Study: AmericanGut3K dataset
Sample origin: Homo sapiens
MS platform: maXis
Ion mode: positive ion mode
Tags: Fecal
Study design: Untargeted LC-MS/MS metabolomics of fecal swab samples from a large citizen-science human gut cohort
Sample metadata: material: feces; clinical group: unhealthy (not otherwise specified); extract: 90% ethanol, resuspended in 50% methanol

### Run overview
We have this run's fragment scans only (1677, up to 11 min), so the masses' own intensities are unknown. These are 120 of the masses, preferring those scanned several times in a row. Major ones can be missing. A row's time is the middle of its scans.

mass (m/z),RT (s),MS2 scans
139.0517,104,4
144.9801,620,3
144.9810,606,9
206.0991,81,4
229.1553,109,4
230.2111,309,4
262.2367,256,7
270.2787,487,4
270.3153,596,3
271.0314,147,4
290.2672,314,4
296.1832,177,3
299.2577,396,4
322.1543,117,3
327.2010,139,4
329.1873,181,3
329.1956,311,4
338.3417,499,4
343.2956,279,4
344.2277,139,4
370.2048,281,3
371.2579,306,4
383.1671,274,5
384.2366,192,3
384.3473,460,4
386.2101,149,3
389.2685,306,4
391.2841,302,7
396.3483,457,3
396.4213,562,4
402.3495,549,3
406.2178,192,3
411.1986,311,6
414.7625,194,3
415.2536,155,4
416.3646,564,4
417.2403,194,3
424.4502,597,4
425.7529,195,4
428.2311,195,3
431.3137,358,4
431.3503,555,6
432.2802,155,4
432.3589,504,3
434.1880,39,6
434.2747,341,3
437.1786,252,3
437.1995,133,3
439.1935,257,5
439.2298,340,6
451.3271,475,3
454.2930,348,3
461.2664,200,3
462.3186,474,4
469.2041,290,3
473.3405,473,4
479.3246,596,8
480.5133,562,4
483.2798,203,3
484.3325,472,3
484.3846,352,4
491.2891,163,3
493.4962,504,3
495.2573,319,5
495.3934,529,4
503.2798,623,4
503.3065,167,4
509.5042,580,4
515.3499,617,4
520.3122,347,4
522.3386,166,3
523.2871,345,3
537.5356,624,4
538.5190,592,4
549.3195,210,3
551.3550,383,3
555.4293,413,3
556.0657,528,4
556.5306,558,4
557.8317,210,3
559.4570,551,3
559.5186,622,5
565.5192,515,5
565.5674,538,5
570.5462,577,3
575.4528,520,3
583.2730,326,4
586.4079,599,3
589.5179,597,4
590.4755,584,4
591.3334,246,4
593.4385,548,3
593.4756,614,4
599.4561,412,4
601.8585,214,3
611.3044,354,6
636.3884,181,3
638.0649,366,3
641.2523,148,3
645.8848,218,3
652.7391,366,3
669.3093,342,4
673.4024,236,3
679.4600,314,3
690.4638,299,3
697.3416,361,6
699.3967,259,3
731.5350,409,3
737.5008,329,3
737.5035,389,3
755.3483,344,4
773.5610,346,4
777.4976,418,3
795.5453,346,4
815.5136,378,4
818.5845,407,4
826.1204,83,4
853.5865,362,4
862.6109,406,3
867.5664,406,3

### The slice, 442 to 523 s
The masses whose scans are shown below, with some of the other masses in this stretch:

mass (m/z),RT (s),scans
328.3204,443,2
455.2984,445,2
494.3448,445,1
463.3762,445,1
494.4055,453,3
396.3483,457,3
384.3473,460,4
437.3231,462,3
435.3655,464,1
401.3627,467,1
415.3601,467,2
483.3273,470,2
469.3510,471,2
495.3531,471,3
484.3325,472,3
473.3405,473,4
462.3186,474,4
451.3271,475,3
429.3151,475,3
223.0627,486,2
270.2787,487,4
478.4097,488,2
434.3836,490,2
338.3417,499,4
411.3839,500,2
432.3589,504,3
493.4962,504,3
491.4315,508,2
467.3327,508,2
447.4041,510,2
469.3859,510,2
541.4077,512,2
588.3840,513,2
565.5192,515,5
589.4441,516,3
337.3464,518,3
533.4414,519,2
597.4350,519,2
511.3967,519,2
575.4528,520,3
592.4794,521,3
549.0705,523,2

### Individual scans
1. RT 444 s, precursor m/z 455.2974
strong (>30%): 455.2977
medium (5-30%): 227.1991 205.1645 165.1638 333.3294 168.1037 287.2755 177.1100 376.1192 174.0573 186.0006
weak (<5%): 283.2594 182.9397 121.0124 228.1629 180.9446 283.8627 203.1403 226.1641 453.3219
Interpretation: Best ion formula, uncertain: C23H44NaO7+. This ion alone may not settle the call.

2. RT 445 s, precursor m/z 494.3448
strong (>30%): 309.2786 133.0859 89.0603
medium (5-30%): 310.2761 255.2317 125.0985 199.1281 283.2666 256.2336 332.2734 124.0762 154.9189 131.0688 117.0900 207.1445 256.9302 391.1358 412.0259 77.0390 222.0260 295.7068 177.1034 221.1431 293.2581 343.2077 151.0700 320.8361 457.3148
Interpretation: Best ion formula, uncertain: C26H49NNaO6+. (p = 0.60).
Assigned peaks:
343.2077 = C16H32NaO6+
309.2786 = C20H37O2+
255.2317 = C16H31O2+
124.0762 = C7H10NO+
117.0900 = C6H13O2+
77.0390 = C6H5+

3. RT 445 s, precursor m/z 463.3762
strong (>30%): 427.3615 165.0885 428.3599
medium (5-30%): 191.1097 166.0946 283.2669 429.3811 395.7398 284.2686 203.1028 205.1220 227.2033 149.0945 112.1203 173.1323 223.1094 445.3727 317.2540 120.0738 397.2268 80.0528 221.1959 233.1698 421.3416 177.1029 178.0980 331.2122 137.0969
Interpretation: Ion formula C29H51O4+; adduct and structure open. A better scan would help confirm this. Some main peaks are unassigned, so the spectrum may be mixed.

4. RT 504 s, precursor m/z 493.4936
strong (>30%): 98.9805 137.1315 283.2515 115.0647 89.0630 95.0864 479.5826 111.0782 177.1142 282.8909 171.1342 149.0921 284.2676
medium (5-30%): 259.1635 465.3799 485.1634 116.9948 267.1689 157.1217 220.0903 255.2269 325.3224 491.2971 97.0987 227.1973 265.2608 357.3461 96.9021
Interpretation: Fragments with one fitting formula: 157.1217 C9H17O2+, 149.0921 C5H13N2O3+, 137.1315 C10H17+.

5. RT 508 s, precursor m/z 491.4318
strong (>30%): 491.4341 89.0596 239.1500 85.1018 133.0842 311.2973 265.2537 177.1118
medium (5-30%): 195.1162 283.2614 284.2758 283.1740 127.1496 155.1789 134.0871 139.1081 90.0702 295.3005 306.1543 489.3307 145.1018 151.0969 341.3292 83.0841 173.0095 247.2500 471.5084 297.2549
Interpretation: Fragments with one fitting formula: 155.1789 C11H23+, 89.0596 C4H9O2+. Commonly read as 89.0596 (polyethylene glycol unit), though other structures fit.

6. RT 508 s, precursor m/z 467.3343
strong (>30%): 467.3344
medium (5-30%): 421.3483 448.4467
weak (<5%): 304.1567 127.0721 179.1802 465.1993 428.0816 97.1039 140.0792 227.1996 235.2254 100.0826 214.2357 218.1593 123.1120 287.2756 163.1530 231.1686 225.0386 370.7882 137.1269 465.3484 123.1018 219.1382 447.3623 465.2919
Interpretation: Best ion formula, uncertain: C27H47O6+. A better scan would help confirm this.

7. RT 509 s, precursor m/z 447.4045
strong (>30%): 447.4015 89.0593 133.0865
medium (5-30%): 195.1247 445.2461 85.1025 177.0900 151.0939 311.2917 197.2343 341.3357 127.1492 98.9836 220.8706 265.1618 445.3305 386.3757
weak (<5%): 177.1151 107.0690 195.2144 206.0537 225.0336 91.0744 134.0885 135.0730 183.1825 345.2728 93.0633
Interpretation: Best ion formula, uncertain: C26H55O5+. (p = 0.58).
Candidates for C26H54O5 [M+H]+, with the chance of each:
2-[2-[2-(2-octadecoxyethoxy)ethoxy]ethoxy]ethanol, CCCCCCCCCCCCCCCCCCOCCOCCOCCOCCO (0.31)
none of these (0.69)
Assigned peaks:
447.4015 = precursor
107.0690 = C4H11O3+
91.0744 = C4H11O2+

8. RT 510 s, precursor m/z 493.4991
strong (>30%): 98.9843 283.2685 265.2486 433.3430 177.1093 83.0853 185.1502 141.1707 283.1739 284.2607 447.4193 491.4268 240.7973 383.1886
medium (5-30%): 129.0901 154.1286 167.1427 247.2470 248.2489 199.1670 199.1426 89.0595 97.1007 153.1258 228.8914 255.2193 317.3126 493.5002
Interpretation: Fragments with one fitting formula: 167.1427 C11H19O+, 97.1007 C7H13+, 89.0595 C4H9O2+, 83.0853 C6H11+. Commonly read as 89.0595 (polyethylene glycol unit), though other structures fit.

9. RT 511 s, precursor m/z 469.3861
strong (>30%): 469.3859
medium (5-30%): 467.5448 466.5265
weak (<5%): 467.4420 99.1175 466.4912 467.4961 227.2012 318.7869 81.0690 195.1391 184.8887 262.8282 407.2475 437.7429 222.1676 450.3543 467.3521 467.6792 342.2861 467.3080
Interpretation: Best ion formula, uncertain: C26H54NaO5+. This ion alone may not settle the call.

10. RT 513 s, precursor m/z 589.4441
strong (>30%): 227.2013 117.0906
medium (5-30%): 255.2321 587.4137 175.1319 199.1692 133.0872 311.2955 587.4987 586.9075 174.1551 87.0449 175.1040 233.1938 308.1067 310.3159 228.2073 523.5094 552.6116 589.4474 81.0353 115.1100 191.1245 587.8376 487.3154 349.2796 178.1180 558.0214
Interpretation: Best ion formula, uncertain: C36H61O6+. A better scan would help confirm this.

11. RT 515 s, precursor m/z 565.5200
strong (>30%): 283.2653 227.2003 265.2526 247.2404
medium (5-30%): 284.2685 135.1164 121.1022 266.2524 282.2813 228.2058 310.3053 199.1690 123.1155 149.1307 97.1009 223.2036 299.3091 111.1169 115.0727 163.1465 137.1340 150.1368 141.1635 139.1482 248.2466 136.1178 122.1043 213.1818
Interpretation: Ion formula C36H69O4+; adduct and structure open. (p = 1.00).
Assigned peaks:
265.2526 = C18H33O+
247.2404 = C18H31+
227.2003 = C14H27O2+
199.1690 = C12H23O2+
141.1635 = C10H21+
139.1482 = C10H19+
135.1164 = C10H15+
123.1155 = C9H15+
111.1169 = C8H15+
97.1009 = C7H13+

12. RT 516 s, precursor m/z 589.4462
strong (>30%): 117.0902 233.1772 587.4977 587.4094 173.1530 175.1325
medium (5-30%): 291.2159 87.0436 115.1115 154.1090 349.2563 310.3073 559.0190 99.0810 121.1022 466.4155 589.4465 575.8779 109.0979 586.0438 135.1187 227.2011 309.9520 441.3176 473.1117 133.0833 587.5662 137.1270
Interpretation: Best ion formula, uncertain: C36H61O6+. (p = 0.57).
Assigned peaks:
589.4465 = precursor
466.4155 = C33H54O+•
349.2563 = C18H37O6+
291.2159 = C15H31O5+
175.1325 = C9H19O3+
173.1530 = C10H21O2+
117.0902 = C6H13O2+
115.1115 = C7H15O+
99.0810 = C6H11O+
87.0436 = C4H7O2+

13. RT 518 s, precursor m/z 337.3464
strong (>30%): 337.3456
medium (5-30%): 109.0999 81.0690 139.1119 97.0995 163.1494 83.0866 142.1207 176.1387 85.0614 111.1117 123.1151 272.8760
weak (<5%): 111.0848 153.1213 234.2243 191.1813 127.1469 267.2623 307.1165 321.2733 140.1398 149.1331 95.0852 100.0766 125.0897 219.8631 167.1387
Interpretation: Best ion formula, uncertain: C23H45O+. A better scan would help confirm this.

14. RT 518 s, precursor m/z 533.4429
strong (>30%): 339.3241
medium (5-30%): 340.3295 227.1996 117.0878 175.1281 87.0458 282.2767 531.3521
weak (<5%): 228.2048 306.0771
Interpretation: Best ion formula, uncertain: C30H61O7+. A better scan would help confirm this. (p = 0.73).
Candidates for C30H60O7 [M+H]+, with the chance of each:
CCCCCCCCCCCCCCCCCCCC(=O)OCCOCCOCCOCCOCCO (in silico) (0.13)
none of these (0.87)
Assigned peaks:
339.3241 = C22H43O2+
227.1996 = C14H27O2+

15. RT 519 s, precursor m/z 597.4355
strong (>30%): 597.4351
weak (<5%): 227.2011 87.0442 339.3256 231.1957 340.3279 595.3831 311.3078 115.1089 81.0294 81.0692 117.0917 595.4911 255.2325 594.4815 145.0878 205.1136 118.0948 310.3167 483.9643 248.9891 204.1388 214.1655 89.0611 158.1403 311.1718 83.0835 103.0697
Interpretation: Best ion formula, uncertain: C34H61O8+.

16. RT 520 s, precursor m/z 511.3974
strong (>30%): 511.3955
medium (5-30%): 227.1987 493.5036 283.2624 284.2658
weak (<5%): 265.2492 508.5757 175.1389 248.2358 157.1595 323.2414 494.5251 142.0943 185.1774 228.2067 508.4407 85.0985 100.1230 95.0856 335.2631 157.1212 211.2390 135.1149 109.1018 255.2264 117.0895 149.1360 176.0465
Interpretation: Best ion formula, uncertain: C28H56NaO6+. A better scan would help confirm this.

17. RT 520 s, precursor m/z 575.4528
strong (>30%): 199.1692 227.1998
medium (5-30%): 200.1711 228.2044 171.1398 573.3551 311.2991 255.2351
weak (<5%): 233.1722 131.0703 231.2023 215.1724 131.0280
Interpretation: Best ion formula, uncertain: C32H63O8+. A better scan would help confirm this. (p = 0.82).
Assigned peaks:
227.1998 = C14H27O2+
199.1692 = C12H23O2+
131.0703 = C6H11O3+

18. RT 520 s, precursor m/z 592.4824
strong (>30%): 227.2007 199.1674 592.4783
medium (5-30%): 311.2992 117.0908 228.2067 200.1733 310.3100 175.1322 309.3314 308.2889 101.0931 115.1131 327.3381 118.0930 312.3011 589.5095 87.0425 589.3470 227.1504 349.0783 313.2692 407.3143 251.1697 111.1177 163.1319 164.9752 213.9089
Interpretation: Fragments with one fitting formula: 163.1319 C8H19O3+, 117.0908 C6H13O2+.

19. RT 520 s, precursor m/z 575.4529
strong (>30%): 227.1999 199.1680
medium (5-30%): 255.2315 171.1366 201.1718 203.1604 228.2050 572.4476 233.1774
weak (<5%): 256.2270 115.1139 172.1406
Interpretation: Best ion formula, uncertain: C32H63O8+. A better scan would help confirm this. (p = 0.82).
Assigned peaks:
255.2315 = C16H31O2+
227.1999 = C14H27O2+
199.1680 = C12H23O2+
171.1366 = C10H19O2+

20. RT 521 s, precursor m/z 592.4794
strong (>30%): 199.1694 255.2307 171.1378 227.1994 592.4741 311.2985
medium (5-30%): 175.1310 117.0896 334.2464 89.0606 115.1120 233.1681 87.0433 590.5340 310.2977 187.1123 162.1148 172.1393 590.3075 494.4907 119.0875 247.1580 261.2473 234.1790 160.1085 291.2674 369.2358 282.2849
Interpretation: Best ion formula, uncertain: C32H66NO8+. A better scan would help confirm this. (p = 0.80).
Assigned peaks:
592.4741 = precursor
291.2674 = C20H35O+
255.2307 = C16H31O2+
227.1994 = C14H27O2+
199.1694 = C12H23O2+
171.1378 = C10H19O2+
115.1120 = C7H15O+
87.0433 = C4H7O2+

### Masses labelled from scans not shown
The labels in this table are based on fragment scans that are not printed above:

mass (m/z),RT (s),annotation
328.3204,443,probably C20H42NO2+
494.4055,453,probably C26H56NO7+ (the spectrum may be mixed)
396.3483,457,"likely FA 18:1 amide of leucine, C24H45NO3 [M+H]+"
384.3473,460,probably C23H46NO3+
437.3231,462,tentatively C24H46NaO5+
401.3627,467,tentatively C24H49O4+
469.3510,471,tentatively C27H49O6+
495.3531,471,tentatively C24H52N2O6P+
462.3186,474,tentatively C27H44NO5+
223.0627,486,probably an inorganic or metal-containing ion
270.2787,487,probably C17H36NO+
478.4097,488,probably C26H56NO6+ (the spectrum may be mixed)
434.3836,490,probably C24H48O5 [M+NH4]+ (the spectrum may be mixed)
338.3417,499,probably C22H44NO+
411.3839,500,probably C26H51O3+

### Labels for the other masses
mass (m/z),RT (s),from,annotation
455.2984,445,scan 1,tentatively C23H44NaO7+
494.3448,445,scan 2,tentatively C26H49NNaO6+
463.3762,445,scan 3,probably C29H51O4+ (the spectrum may be mixed)
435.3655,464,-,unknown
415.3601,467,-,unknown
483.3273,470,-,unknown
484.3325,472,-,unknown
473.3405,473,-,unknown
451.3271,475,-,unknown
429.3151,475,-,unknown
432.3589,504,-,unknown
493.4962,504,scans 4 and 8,unknown
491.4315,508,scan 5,unknown
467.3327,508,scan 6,tentatively C27H47O6+
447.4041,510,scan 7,tentatively C26H55O5+
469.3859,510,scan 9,tentatively C26H54NaO5+
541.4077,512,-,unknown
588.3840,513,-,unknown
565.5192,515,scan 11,C36H69O4+
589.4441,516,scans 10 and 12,tentatively C36H61O6+
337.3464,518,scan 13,tentatively C23H45O+
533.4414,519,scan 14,tentatively C30H61O7+
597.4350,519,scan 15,tentatively C34H61O8+
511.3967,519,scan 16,tentatively C28H56NaO6+
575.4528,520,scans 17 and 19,tentatively C32H63O8+
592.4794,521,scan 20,tentatively C32H66NO8+
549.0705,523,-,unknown